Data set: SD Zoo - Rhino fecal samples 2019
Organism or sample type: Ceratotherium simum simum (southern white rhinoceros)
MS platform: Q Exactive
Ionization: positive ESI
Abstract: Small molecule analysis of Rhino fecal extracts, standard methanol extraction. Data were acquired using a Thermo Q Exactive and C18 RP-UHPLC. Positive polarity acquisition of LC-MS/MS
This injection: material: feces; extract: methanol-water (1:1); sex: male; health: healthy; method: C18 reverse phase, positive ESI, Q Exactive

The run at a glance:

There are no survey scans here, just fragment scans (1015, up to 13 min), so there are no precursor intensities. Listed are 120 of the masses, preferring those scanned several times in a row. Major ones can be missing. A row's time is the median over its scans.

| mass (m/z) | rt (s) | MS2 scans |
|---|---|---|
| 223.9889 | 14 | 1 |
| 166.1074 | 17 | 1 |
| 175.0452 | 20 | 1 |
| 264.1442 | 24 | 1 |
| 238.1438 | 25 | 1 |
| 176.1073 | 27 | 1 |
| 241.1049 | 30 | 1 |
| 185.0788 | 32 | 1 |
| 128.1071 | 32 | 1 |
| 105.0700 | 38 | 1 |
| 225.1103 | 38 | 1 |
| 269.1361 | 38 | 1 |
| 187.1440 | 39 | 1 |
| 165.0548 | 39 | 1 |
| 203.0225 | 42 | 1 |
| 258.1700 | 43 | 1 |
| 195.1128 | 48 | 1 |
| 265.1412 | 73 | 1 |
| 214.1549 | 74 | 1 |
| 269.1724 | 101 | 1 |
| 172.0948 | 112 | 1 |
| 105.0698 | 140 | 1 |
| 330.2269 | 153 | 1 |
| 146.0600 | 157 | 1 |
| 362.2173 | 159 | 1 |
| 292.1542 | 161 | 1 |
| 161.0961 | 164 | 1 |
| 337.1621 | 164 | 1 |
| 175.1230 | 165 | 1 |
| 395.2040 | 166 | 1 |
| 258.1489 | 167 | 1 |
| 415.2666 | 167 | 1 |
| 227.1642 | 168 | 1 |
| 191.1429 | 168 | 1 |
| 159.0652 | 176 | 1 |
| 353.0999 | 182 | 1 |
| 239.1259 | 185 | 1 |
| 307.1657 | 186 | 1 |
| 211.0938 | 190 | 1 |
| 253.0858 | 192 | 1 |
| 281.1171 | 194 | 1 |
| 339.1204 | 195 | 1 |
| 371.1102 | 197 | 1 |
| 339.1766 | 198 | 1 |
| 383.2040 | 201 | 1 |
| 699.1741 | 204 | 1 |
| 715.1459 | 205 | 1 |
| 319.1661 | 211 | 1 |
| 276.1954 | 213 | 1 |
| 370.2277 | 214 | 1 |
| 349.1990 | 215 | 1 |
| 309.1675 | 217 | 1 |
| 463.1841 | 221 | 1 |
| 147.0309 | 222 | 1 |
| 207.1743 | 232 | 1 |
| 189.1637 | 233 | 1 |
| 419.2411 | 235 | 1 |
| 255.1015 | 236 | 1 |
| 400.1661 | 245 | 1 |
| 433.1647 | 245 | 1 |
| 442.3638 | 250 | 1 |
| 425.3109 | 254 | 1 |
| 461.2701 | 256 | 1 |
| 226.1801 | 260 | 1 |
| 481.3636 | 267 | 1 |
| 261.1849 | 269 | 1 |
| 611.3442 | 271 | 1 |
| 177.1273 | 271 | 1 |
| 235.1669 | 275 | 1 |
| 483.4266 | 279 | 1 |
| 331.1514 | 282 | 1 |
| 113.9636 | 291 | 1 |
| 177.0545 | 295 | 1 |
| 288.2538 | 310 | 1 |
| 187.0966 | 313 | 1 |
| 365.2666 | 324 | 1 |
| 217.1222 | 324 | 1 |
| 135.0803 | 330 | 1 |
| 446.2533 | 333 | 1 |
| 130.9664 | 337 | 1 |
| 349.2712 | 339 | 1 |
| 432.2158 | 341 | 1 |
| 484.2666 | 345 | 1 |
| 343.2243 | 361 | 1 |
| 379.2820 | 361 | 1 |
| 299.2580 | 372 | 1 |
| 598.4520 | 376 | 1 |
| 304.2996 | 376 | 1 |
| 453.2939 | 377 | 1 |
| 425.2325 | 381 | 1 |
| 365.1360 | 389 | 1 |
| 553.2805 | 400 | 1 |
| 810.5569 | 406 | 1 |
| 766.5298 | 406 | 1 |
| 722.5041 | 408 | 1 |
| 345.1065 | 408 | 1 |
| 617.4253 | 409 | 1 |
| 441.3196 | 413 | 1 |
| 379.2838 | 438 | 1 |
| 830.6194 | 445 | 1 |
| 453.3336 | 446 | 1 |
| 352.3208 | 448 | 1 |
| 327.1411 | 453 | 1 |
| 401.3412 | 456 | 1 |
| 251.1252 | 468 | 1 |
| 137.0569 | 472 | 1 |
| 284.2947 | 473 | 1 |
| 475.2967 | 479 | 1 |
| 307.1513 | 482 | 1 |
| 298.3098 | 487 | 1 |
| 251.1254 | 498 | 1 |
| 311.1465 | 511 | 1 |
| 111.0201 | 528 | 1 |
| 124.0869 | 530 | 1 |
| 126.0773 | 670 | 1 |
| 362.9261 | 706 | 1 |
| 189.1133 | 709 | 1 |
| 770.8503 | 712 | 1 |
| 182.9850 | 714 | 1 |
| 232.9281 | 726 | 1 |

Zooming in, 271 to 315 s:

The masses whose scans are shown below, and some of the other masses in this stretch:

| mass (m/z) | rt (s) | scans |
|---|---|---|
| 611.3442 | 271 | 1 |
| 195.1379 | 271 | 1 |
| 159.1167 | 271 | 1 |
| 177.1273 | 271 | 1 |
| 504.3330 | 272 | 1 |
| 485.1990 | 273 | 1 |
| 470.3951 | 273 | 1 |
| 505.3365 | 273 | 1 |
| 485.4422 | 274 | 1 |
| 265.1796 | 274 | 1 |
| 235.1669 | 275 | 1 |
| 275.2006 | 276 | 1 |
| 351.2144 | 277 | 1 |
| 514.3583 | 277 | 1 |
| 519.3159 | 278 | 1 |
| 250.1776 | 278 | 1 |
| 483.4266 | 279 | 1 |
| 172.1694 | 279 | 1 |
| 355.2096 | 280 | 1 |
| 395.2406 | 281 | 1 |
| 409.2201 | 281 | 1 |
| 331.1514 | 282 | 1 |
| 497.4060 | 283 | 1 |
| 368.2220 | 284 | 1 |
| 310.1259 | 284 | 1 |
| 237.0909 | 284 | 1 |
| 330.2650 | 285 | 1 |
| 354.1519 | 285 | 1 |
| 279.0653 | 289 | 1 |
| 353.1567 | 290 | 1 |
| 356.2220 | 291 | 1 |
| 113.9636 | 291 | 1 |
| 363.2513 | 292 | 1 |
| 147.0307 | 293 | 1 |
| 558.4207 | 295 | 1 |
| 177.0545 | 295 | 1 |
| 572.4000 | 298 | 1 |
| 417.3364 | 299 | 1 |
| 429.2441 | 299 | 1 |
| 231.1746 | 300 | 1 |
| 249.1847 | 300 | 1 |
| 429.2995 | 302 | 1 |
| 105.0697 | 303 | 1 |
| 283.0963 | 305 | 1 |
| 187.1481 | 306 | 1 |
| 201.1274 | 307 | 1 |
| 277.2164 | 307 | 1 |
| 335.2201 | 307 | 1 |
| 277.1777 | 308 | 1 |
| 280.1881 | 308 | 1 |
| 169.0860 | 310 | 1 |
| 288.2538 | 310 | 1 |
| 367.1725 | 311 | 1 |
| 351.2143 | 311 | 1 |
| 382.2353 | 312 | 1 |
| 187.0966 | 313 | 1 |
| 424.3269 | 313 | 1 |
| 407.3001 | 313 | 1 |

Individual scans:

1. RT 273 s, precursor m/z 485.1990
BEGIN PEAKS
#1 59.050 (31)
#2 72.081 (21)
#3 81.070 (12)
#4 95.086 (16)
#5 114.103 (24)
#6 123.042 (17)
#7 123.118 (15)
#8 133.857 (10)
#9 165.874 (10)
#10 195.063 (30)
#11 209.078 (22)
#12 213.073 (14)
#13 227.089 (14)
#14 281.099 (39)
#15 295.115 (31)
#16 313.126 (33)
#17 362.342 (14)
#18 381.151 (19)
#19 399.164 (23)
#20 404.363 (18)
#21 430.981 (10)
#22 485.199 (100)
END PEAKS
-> Ion formula probably C21H34NaO11+.
Annotated peaks:
- m/z 59.050 C3H7O+
- m/z 81.070 C6H9+
- m/z 95.086 C7H11+
- m/z 123.042 C5H8NaO2+
- m/z 123.118 C9H15+
- m/z 195.063 C8H12NaO4+
- m/z 209.078 C9H14NaO4+
- m/z 213.073 C8H14NaO5+
- m/z 227.089 C9H16NaO5+
- m/z 281.099 C12H18NaO6+
- m/z 295.115 C13H20NaO6+
- m/z 313.126 C13H22NaO7+
- m/z 381.151 C17H26NaO8+
- m/z 399.164 C17H28NaO9+ loss of C4H6O2
- m/z 485.199 C21H34NaO11+ precursor

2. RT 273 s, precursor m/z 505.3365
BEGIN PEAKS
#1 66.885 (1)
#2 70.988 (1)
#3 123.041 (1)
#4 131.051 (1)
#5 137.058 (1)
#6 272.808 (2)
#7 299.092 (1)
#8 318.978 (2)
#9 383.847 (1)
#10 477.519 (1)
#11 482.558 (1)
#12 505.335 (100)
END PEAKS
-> Ion formula probably C29H46NO6+. The selected precursor is its M+1 isotope peak.

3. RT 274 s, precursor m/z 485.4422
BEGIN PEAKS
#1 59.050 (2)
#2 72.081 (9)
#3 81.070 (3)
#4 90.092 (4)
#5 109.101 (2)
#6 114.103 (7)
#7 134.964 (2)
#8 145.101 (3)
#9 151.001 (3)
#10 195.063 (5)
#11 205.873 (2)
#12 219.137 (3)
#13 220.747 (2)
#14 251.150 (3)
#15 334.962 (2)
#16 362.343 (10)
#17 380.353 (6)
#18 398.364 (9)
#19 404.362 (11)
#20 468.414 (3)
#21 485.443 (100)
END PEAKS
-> Fragments with one fitting formula: 114.103 C5H12N3+, 109.101 C8H13+, 90.092 C4H12NO+, 81.070 C6H9+, 72.081 C4H10N+, 59.050 C3H7O+.

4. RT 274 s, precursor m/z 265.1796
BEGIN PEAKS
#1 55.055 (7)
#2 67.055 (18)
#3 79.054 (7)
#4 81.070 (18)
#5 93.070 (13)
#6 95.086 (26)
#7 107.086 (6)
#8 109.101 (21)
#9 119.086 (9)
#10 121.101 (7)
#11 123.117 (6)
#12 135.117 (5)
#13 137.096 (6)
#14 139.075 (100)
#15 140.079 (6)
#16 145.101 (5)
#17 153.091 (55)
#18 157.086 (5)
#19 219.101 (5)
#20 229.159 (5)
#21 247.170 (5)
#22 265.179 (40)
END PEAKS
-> Ion formula C16H25O3+; adduct and structure open.
Annotated peaks:
- m/z 55.055 C4H7+
- m/z 67.055 C5H7+
- m/z 79.054 C6H7+
- m/z 81.070 C6H9+
- m/z 93.070 C7H9+
- m/z 95.086 C7H11+
- m/z 107.086 C8H11+
- m/z 109.101 C8H13+
- m/z 119.086 C9H11+
- m/z 121.101 C9H13+
- m/z 123.117 C9H15+
- m/z 135.117 C10H15+
- m/z 137.096 C9H13O+
- m/z 139.075 C8H11O2+
- m/z 145.101 C11H13+
- m/z 153.091 C9H13O2+
- m/z 157.086 C8H13O3+
- m/z 229.159 C16H21O+ loss of 2 H2O
- m/z 247.170 C16H23O2+ loss of H2O
- m/z 265.179 C16H25O3+ precursor

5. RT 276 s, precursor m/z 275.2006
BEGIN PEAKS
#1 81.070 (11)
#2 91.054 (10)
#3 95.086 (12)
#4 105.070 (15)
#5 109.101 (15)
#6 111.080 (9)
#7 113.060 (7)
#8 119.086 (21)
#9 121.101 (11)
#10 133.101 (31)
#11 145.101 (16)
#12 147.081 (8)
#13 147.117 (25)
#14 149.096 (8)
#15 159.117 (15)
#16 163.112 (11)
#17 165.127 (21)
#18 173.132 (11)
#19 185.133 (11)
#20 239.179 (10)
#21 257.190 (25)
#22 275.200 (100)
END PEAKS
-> Ion formula C18H27O2+; adduct and structure open. Class: Fatty Acyls.
Annotated peaks:
- m/z 81.070 C6H9+
- m/z 91.054 C7H7+
- m/z 95.086 C7H11+
- m/z 105.070 C8H9+
- m/z 109.101 C8H13+
- m/z 111.080 C7H11O+
- m/z 113.060 C6H9O2+
- m/z 119.086 C9H11+
- m/z 121.101 C9H13+
- m/z 133.101 C10H13+
- m/z 145.101 C11H13+
- m/z 147.081 C10H11O+
- m/z 147.117 C11H15+
- m/z 149.096 C10H13O+
- m/z 159.117 C12H15+
- m/z 163.112 C11H15O+
- m/z 165.127 C11H17O+
- m/z 173.132 C13H17+
- m/z 185.133 C14H17+ loss of C4H10O2
- m/z 239.179 C18H23+ loss of 2 H2O
- m/z 257.190 C18H25O+ loss of H2O
- m/z 275.200 C18H27O2+ precursor

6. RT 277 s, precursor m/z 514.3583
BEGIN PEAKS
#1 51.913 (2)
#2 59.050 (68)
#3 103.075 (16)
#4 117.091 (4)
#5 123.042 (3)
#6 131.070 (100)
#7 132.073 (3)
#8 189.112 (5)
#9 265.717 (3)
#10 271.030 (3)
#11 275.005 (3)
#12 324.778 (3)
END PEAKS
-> C24H52NO10+; most likely C24H48O10 as [M+NH4]+. No structure assigned.
Structure candidates for C24H48O10 [M+NH4]+, most likely first:
- CC(O)COC(C)COC(C)COC(C)COC(C)COC(C)COC(C)COC(C)C(=O)O (in silico) (0.16)
- CC(O)COC(C)COC(C)COC(C)C(=O)OC(C)COC(C)COC(C)COC(C)CO (0.08)
- CC(O)COC(C)COC(C)COC(C)COC(C)COC(C)COC(C)COCCC(=O)O (0.04)
- something else (0.72)
Annotated peaks:
- m/z 59.050 C3H7O+
- m/z 103.075 C5H11O2+
- m/z 117.091 C6H13O2+
- m/z 131.070 C6H11O3+
- m/z 189.112 C9H17O4+

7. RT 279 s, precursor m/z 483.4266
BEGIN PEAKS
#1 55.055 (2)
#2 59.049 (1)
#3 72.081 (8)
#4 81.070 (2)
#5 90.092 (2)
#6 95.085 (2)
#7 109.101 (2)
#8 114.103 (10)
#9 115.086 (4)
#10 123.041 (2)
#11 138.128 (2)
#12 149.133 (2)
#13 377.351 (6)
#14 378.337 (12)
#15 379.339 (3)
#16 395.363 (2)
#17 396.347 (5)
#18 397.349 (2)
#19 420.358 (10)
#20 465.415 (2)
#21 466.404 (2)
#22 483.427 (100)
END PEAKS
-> C27H55N4O3+; most likely C27H54N4O3 as [M+H]+. No structure assigned.
Structure candidates for C27H54N4O3 [M+H]+, most likely first:
- N=C(N)NCCCCNC(=O)CCCCCCCCCCCCCCCCCCCCC(=O)O (in silico) (0.13)
- CN(C)C(=N)NCCCCNC(=O)CCCCCCCCCCCCCCCCCCC(=O)O (in silico) (0.08)
- something else (0.79)
Annotated peaks:
- m/z 55.055 C4H7+
- m/z 59.049 C3H7O+
- m/z 72.081 C4H10N+
- m/z 81.070 C6H9+
- m/z 90.092 C4H12NO+
- m/z 95.085 C7H11+
- m/z 109.101 C8H13+
- m/z 114.103 C5H12N3+
- m/z 115.086 C5H11N2O+
- m/z 138.128 C9H16N+
- m/z 149.133 C11H17+
- m/z 378.337 C24H44NO2+
- m/z 395.363 C24H47N2O2+ loss of C3H8N2O
- m/z 396.347 C24H46NO3+ loss of C3H9N3
- m/z 420.358 C25H46N3O2+
- m/z 483.427 C27H55N4O3+ precursor

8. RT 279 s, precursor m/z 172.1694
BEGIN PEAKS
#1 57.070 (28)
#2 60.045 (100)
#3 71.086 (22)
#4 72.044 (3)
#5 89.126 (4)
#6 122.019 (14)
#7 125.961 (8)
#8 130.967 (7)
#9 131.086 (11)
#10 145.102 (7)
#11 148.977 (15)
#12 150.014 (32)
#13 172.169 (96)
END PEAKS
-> C10H22NO+; most likely C10H21NO as [M+H]+. No structure assigned.
Structure candidates for C10H21NO [M+H]+, most likely first:
- N-octan-3-ylacetamide, CCCCCC(CC)NC(C)=O (0.10)
- something else (0.90)
Annotated peaks:
- m/z 57.070 C4H9+
- m/z 60.045 C2H6NO+
- m/z 71.086 C5H11+
- m/z 172.169 C10H22NO+ precursor

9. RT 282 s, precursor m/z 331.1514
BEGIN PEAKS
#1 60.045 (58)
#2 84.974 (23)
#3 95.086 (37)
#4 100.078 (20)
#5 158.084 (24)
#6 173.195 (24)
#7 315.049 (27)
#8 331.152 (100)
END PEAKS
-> Ion formula C17H24NaO5+; adduct and structure open. This ion alone may not settle the call.

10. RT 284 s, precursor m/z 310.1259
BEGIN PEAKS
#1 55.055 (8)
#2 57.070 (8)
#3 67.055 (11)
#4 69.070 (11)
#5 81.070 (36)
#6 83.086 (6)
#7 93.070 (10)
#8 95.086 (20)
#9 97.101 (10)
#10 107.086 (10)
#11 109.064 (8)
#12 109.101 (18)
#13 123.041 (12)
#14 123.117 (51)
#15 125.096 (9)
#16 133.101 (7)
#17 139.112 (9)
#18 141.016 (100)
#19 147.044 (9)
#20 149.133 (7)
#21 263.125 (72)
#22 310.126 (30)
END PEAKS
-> Formula candidates: C13H21NNaO6+ 0.11. Fragments with one fitting formula: 139.112 C9H15O+, 133.101 C10H13+, 125.096 C8H13O+, 123.117 C9H15+, 109.101 C8H13+, 109.064 C7H9O+, 107.086 C8H11+, 97.101 C7H13+, 95.086 C7H11+, 93.070 C7H9+, 83.086 C6H11+, 81.070 C6H9+, 69.070 C5H9+, 67.055 C5H7+, 55.055 C4H7+.

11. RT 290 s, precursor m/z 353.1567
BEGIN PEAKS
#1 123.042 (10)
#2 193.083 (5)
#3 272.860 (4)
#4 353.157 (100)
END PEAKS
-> Ion formula C16H26NaO7+; adduct and structure open.
Annotated peaks:
- m/z 123.042 C5H8NaO2+
- m/z 193.083 C9H14NaO3+
- m/z 353.157 C16H26NaO7+ precursor

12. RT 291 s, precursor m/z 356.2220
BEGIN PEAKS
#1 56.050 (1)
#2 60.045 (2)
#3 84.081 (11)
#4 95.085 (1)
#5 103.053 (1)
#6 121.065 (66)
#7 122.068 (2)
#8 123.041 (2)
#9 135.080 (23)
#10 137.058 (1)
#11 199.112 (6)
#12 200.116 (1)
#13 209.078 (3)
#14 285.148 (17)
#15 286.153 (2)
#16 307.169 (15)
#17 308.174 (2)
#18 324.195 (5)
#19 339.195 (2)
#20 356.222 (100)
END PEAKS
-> Ion formula C22H30NO3+; adduct and structure open.
Annotated peaks:
- m/z 84.081 C5H10N+
- m/z 121.065 C8H9O+
- m/z 135.080 C9H11O+
- m/z 199.112 C14H15O+
- m/z 285.148 C18H21O3+ loss of C4H9N
- m/z 307.169 C21H23O2+
- m/z 324.195 C21H26NO2+ loss of CH4O
- m/z 356.222 C22H30NO3+ precursor

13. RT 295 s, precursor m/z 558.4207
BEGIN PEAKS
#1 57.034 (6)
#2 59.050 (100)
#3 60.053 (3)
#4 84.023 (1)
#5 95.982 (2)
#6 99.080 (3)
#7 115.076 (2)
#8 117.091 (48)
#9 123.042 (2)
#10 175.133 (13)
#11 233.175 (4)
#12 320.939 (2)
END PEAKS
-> [M+NH4]+ of C27H56O10: PPG (9), CC(O)COC(C)COC(C)COC(C)COC(C)COC(C)COC(C)COC(C)COC(C)CO.
Structure candidates for C27H56O10 [M+NH4]+, most likely first:
- PPG (9), CC(O)COC(C)COC(C)COC(C)COC(C)COC(C)COC(C)COC(C)COC(C)CO (0.97)
- something else (0.03)
Annotated peaks:
- m/z 57.034 C3H5O+
- m/z 59.050 C3H7O+
- m/z 117.091 C6H13O2+
- m/z 175.133 C9H19O3+

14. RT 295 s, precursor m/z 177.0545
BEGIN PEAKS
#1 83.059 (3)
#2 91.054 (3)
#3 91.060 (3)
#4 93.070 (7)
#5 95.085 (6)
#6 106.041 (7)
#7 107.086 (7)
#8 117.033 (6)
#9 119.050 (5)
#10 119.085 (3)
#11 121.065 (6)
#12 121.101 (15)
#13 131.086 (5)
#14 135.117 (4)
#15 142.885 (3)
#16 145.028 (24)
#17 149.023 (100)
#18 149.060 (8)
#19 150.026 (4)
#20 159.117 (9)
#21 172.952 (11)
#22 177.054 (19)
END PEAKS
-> Ion formula C10H9O3+; adduct and structure open.
Structure candidates for C10H10O4 [M+H-H2O]+, most likely first:
- Monoethyl phthalate, CCOC(=O)c1ccccc1C(=O)O (0.19)
- something else (0.81)
Annotated peaks:
- m/z 93.070 C7H9+ loss of C3O3
- m/z 117.033 C8H5O+ loss of C2H4O2
- m/z 119.050 C8H7O+ loss of C2H2O2
- m/z 121.065 C8H9O+ loss of C2O2
- m/z 145.028 C9H5O2+ loss of CH4O
- m/z 149.023 C8H5O3+ loss of C2H4
- m/z 149.060 C9H9O2+ loss of CO
- m/z 177.054 C10H9O3+ precursor

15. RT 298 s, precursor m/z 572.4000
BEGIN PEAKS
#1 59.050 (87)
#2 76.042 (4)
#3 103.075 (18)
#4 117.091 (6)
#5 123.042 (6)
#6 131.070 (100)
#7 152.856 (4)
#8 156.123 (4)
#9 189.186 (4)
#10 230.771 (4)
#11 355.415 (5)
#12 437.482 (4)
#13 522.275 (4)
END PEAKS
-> C27H58NO11+; most likely C27H54O11 as [M+NH4]+. No structure assigned.
Structure candidates for C27H54O11 [M+NH4]+, most likely first:
- CC(O)COC(C)COC(C)COC(C)COC(C)COC(C)COC(C)COC(C)COC(C)C(=O)O (in silico) (0.10)
- CC(O)COC(C)COC(C)COC(C)C(=O)OC(C)COC(C)COC(C)COC(C)COC(C)CO (0.08)
- CC(O)COC(C)COC(C)COC(C)COC(C)COC(C)COC(C)COC(C)COCCC(=O)O (0.07)
- something else (0.75)
Annotated peaks:
- m/z 59.050 C3H7O+
- m/z 103.075 C5H11O2+
- m/z 117.091 C6H13O2+
- m/z 131.070 C6H11O3+

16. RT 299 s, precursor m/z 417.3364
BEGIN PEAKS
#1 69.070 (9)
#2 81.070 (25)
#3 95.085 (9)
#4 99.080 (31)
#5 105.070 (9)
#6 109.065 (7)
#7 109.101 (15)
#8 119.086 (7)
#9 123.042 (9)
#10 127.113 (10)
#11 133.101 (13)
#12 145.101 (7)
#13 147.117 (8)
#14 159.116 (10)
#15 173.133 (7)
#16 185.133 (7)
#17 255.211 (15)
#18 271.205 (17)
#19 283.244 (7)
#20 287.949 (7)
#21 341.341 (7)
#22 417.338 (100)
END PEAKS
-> Ion formula C27H45O3+; adduct and structure open.
Annotated peaks:
- m/z 69.070 C5H9+
- m/z 81.070 C6H9+
- m/z 95.085 C7H11+
- m/z 99.080 C6H11O+
- m/z 105.070 C8H9+
- m/z 109.065 C7H9O+
- m/z 109.101 C8H13+
- m/z 119.086 C9H11+
- m/z 127.113 C8H15O+
- m/z 133.101 C10H13+
- m/z 145.101 C11H13+
- m/z 147.117 C11H15+
- m/z 159.116 C12H15+
- m/z 173.133 C13H17+
- m/z 185.133 C14H17+
- m/z 255.211 C19H27+
- m/z 271.205 C19H27O+
- m/z 417.338 C27H45O3+ precursor

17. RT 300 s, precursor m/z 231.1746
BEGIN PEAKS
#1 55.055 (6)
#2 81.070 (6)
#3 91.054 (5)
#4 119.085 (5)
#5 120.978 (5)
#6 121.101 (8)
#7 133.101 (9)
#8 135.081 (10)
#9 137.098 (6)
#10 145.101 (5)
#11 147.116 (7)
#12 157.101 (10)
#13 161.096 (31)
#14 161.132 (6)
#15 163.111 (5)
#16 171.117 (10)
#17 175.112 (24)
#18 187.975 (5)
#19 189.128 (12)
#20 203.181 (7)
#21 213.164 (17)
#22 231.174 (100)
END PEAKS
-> Ion formula C16H23O+; adduct and structure open.
Annotated peaks:
- m/z 55.055 C4H7+
- m/z 81.070 C6H9+
- m/z 91.054 C7H7+
- m/z 119.085 C9H11+
- m/z 121.101 C9H13+
- m/z 133.101 C10H13+ loss of C6H10O
- m/z 135.081 C9H11O+ loss of C7H12
- m/z 145.101 C11H13+ loss of C5H10O
- m/z 157.101 C12H13+ loss of C4H10O
- m/z 161.096 C11H13O+ loss of C5H10
- m/z 161.132 C12H17+ loss of C4H6O
- m/z 163.111 C11H15O+ loss of C5H8
- m/z 171.117 C13H15+ loss of C3H8O
- m/z 175.112 C12H15O+ loss of C4H8
- m/z 189.128 C13H17O+ loss of C3H6
- m/z 213.164 C16H21+ loss of H2O
- m/z 231.174 C16H23O+ precursor

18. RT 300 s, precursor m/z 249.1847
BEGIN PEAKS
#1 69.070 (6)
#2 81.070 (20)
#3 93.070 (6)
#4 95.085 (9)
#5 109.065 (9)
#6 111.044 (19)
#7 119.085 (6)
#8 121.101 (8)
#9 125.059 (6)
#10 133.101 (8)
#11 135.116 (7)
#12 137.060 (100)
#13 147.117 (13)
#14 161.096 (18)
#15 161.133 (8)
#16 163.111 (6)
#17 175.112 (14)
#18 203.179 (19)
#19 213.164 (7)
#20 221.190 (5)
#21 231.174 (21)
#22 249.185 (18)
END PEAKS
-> Ion formula C16H25O2+; adduct and structure open.
Annotated peaks:
- m/z 69.070 C5H9+
- m/z 81.070 C6H9+
- m/z 93.070 C7H9+
- m/z 95.085 C7H11+
- m/z 109.065 C7H9O+
- m/z 111.044 C6H7O2+
- m/z 119.085 C9H11+
- m/z 121.101 C9H13+
- m/z 125.059 C7H9O2+
- m/z 133.101 C10H13+
- m/z 135.116 C10H15+
- m/z 137.060 C8H9O2+
- m/z 147.117 C11H15+
- m/z 161.096 C11H13O+ loss of C5H12O
- m/z 161.133 C12H17+ loss of C4H8O2
- m/z 163.111 C11H15O+ loss of C5H10O
- m/z 175.112 C12H15O+ loss of C4H10O
- m/z 203.179 C15H23+ loss of CH2O2
- m/z 213.164 C16H21+ loss of 2 H2O
- m/z 221.190 C15H25O+ loss of CO
- m/z 231.174 C16H23O+ loss of H2O
- m/z 249.185 C16H25O2+ precursor

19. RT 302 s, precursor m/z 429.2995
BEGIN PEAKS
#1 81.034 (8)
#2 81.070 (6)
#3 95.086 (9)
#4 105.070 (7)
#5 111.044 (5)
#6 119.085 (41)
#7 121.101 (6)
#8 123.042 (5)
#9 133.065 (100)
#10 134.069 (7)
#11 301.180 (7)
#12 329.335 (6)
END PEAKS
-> C27H41O4+; most likely C27H40O4 as [M+H]+. No structure assigned.
Annotated peaks:
- m/z 81.034 C5H5O+
- m/z 81.070 C6H9+
- m/z 95.086 C7H11+
- m/z 105.070 C8H9+
- m/z 111.044 C6H7O2+
- m/z 119.085 C9H11+
- m/z 121.101 C9H13+
- m/z 133.065 C9H9O+
- m/z 301.180 C19H25O3+

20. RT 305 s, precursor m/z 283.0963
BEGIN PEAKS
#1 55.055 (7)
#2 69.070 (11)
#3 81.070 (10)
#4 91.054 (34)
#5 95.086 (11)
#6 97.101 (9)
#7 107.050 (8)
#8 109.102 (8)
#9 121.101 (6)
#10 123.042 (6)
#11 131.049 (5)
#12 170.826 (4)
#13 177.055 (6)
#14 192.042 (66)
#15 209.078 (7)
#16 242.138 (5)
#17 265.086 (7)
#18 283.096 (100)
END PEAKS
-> Ion formula C17H15O4+; adduct and structure open.
Annotated peaks:
- m/z 55.055 C4H7+
- m/z 69.070 C5H9+
- m/z 81.070 C6H9+
- m/z 91.054 C7H7+
- m/z 107.050 C7H7O+
- m/z 131.049 C9H7O+
- m/z 177.055 C10H9O3+
- m/z 192.042 C10H8O4+•
- m/z 265.086 C17H13O3+ loss of H2O
- m/z 283.096 C17H15O4+ precursor

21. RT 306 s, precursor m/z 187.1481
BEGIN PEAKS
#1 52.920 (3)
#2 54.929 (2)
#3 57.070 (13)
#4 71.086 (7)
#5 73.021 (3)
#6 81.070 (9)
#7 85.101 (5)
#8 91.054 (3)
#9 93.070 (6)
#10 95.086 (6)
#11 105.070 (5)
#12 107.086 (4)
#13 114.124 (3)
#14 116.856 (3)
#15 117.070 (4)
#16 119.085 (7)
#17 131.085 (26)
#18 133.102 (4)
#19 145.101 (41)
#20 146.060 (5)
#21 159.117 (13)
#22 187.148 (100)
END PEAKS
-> Ion formula C14H19+; adduct and structure open.
Annotated peaks:
- m/z 57.070 C4H9+
- m/z 71.086 C5H11+
- m/z 81.070 C6H9+
- m/z 85.101 C6H13+
- m/z 91.054 C7H7+ loss of C7H12
- m/z 93.070 C7H9+ loss of C7H10
- m/z 95.086 C7H11+ loss of C7H8
- m/z 105.070 C8H9+ loss of C6H10
- m/z 107.086 C8H11+ loss of C6H8
- m/z 117.070 C9H9+ loss of C5H10
- m/z 119.085 C9H11+ loss of C5H8
- m/z 131.085 C10H11+ loss of C4H8
- m/z 133.102 C10H13+ loss of C4H6
- m/z 145.101 C11H13+ loss of C3H6
- m/z 159.117 C12H15+ loss of C2H4
- m/z 187.148 C14H19+ precursor

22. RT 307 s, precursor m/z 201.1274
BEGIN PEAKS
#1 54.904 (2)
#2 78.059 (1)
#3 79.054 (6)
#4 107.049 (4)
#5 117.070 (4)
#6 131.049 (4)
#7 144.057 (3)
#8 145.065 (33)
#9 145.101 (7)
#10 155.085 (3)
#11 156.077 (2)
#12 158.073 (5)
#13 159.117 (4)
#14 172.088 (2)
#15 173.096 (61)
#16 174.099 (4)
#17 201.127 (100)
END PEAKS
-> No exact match. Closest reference: a known compound, Cc1ccc2c(c1)C1(C(C)C)CCC2(C)OO1 ([M+H-H2O]+ 215.1430), shifted by -14.0157 (-CH2). Ion formula C14H17O+. Treat the relationship as a lead only.
Annotated peaks:
- m/z 79.054 C6H7+
- m/z 107.049 C7H7O+ loss of C7H10
- m/z 117.070 C9H9+ loss of C5H8O
- m/z 131.049 C9H7O+ loss of C5H10
- m/z 145.065 C10H9O+ loss of C4H8
- m/z 145.101 C11H13+ loss of C3H4O
- m/z 155.085 C12H11+ loss of C2H6O
- m/z 159.117 C12H15+ loss of C2H2O
- m/z 173.096 C12H13O+ loss of C2H4
- m/z 201.127 C14H17O+ precursor

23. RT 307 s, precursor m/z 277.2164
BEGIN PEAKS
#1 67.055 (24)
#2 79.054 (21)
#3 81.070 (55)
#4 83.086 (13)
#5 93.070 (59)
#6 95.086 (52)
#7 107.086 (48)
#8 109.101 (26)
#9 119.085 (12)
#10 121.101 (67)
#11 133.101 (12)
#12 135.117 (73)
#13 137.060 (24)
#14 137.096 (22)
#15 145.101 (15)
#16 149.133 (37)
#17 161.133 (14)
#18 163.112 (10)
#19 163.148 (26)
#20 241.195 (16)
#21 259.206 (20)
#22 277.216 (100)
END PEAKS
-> Ion formula C18H29O2+; adduct and structure open.
Annotated peaks:
- m/z 67.055 C5H7+
- m/z 79.054 C6H7+
- m/z 81.070 C6H9+
- m/z 83.086 C6H11+
- m/z 93.070 C7H9+
- m/z 95.086 C7H11+
- m/z 107.086 C8H11+
- m/z 109.101 C8H13+
- m/z 119.085 C9H11+
- m/z 121.101 C9H13+
- m/z 133.101 C10H13+
- m/z 135.117 C10H15+
- m/z 137.060 C8H9O2+
- m/z 137.096 C9H13O+
- m/z 145.101 C11H13+
- m/z 149.133 C11H17+
- m/z 161.133 C12H17+
- m/z 163.112 C11H15O+
- m/z 163.148 C12H19+
- m/z 241.195 C18H25+ loss of 2 H2O
- m/z 259.206 C18H27O+ loss of H2O
- m/z 277.216 C18H29O2+ precursor

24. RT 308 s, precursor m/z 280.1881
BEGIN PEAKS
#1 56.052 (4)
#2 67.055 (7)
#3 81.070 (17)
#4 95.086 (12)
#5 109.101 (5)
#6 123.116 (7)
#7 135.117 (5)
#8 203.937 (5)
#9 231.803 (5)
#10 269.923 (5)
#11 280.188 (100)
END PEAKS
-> C14H27NNaO3+; most likely C14H27NO3 as [M+Na]+. No structure assigned. Class: Fatty Acyls. This ion alone may not settle the call.
Annotated peaks:
- m/z 67.055 C5H7+
- m/z 81.070 C6H9+
- m/z 95.086 C7H11+
- m/z 109.101 C8H13+
- m/z 123.116 C9H15+
- m/z 135.117 C10H15+
- m/z 280.188 C14H27NNaO3+ precursor

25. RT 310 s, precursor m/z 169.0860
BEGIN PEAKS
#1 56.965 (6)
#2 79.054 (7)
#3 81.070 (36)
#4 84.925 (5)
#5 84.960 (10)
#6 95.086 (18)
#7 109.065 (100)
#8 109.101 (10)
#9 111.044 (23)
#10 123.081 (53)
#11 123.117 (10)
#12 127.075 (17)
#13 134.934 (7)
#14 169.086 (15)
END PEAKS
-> C9H13O3+; most likely C9H12O3 as [M+H]+. No structure assigned.
Structure candidates for C9H12O3 [M+H]+, most likely first:
- 3-methyl-2-(3-oxobutyl)-2H-furan-5-one, CC(=O)CCC1OC(=O)C=C1C (0.18)
- 3,5-dimethyl-5-(2-oxopropyl)furan-2-one, CC(=O)CC1(C)C=C(C)C(=O)O1 (0.14)
- CC(=O)CCC1=C(C)COC1=O (in silico) (0.07)
- CC(=O)CC1OC(=O)C(C)=C1C (in silico) (0.03)
- something else (0.58)
Annotated peaks:
- m/z 79.054 C6H7+ loss of C3H6O3
- m/z 81.070 C6H9+ loss of C3H4O3
- m/z 95.086 C7H11+ loss of C2H2O3
- m/z 109.065 C7H9O+ loss of C2H4O2
- m/z 111.044 C6H7O2+ loss of C3H6O
- m/z 123.081 C8H11O+ loss of CH2O2
- m/z 127.075 C7H11O2+ loss of C2H2O
- m/z 169.086 C9H13O3+ precursor

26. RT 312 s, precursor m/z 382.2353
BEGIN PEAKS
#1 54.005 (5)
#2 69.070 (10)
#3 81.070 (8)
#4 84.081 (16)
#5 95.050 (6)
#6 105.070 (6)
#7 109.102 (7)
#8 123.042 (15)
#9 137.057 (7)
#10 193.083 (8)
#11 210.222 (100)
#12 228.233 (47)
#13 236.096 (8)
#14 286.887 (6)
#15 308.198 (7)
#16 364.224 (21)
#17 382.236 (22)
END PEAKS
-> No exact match. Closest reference: LPE O-16:1 ([M+H]+ 438.2979), shifted by -56.0626 (-C4H8). So [M+H]+ of C17H36NO6P. The formula is firmer than the structure.
Annotated peaks:
- m/z 69.070 C5H9+
- m/z 81.070 C6H9+
- m/z 84.081 C5H10N+
- m/z 210.222 C14H28N+
- m/z 228.233 C14H30NO+
- m/z 308.198 C14H31NO4P+ loss of C3H6O2
- m/z 364.224 C17H35NO5P+ loss of H2O
- m/z 382.236 C17H37NO6P+ precursor

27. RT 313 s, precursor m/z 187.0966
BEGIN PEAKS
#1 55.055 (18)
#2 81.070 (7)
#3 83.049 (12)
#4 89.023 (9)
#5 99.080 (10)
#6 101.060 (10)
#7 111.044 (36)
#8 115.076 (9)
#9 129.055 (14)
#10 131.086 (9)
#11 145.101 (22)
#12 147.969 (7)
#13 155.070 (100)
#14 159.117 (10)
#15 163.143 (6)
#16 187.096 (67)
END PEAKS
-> C9H15O4+; most likely C9H14O4 as [M+H]+. No structure assigned.
Annotated peaks:
- m/z 55.055 C4H7+
- m/z 81.070 C6H9+
- m/z 83.049 C5H7O+
- m/z 89.023 C3H5O3+ loss of C6H10O
- m/z 99.080 C6H11O+ loss of C3H4O3
- m/z 101.060 C5H9O2+ loss of C4H6O2
- m/z 111.044 C6H7O2+ loss of C3H8O2
- m/z 115.076 C6H11O2+ loss of C3H4O2
- m/z 129.055 C6H9O3+ loss of C3H6O
- m/z 155.070 C8H11O3+ loss of CH4O
- m/z 187.096 C9H15O4+ precursor

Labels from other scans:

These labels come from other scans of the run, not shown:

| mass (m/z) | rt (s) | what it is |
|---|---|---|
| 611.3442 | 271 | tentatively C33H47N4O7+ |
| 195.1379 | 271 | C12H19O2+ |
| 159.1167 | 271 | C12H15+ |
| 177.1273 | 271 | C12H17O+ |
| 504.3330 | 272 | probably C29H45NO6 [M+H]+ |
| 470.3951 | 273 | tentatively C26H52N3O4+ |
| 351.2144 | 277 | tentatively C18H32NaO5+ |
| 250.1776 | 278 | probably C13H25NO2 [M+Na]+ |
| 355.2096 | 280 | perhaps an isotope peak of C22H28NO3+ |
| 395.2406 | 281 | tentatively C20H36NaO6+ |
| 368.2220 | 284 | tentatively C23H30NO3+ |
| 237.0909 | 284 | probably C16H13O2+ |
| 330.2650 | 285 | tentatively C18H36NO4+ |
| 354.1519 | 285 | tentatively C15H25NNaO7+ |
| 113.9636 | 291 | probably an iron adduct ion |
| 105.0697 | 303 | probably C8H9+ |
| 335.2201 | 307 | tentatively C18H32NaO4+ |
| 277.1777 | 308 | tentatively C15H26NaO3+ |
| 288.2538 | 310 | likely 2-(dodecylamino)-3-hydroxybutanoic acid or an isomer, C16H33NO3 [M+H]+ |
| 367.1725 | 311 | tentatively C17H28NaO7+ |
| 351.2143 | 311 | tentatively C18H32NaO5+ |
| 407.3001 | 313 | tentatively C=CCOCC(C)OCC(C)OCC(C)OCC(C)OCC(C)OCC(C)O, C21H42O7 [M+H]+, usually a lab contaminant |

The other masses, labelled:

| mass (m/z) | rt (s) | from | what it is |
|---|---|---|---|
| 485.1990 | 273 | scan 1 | tentatively C21H34NaO11+ |
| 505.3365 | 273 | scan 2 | perhaps an isotope peak of C29H46NO6+ |
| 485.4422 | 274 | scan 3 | unlabelled |
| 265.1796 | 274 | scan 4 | C16H25O3+ |
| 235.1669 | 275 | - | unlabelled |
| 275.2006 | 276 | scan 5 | C18H27O2+ |
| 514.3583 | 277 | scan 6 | probably C24H48O10 [M+NH4]+ |
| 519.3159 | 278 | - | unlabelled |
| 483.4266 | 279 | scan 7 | probably C27H54N4O3 [M+H]+ |
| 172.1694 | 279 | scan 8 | probably C10H21NO [M+H]+ |
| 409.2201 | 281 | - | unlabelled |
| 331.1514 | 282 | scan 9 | probably C17H24NaO5+ |
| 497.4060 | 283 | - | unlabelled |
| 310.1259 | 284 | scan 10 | unlabelled |
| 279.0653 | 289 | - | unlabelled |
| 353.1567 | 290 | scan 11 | C16H26NaO7+ |
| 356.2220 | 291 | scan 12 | C22H30NO3+ |
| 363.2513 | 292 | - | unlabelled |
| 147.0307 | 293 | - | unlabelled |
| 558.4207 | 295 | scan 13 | PPG (9), C27H56O10 [M+NH4]+, usually a lab contaminant |
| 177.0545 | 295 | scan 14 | C10H9O3+ |
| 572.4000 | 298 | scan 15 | probably C27H54O11 [M+NH4]+ |
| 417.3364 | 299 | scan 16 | C27H45O3+ |
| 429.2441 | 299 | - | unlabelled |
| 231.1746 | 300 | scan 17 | C16H23O+ |
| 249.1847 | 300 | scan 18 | C16H25O2+ |
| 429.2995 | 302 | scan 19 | probably C27H40O4 [M+H]+ |
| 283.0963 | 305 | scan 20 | C17H15O4+ |
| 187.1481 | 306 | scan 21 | C14H19+ |
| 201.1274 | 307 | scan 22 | C14H17O+ |
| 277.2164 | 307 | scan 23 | C18H29O2+ |
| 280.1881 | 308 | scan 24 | probably C14H27NO3 [M+Na]+ |
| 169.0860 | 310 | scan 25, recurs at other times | probably C9H12O3 [M+H]+ (perhaps background, or a peak's tail) |
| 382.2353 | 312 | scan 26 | probably C17H36NO6P [M+H]+ |
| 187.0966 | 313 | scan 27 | probably C9H14O4 [M+H]+ |
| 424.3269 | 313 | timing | probably [M+NH4]+ of the molecule that gives 407.3001 (tentatively C=CCOCC(C)OCC(C)OCC(C)OCC(C)OCC(C)OCC(C)O), usually a lab contaminant |

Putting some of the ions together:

- At 313 s, 2 masses probably come from one molecule, tentatively C=CCOCC(C)OCC(C)OCC(C)OCC(C)OCC(C)OCC(C)O (C21H42O7), usually a lab contaminant: 407.3001 [M+H]+ and 424.3269 [M+NH4]+.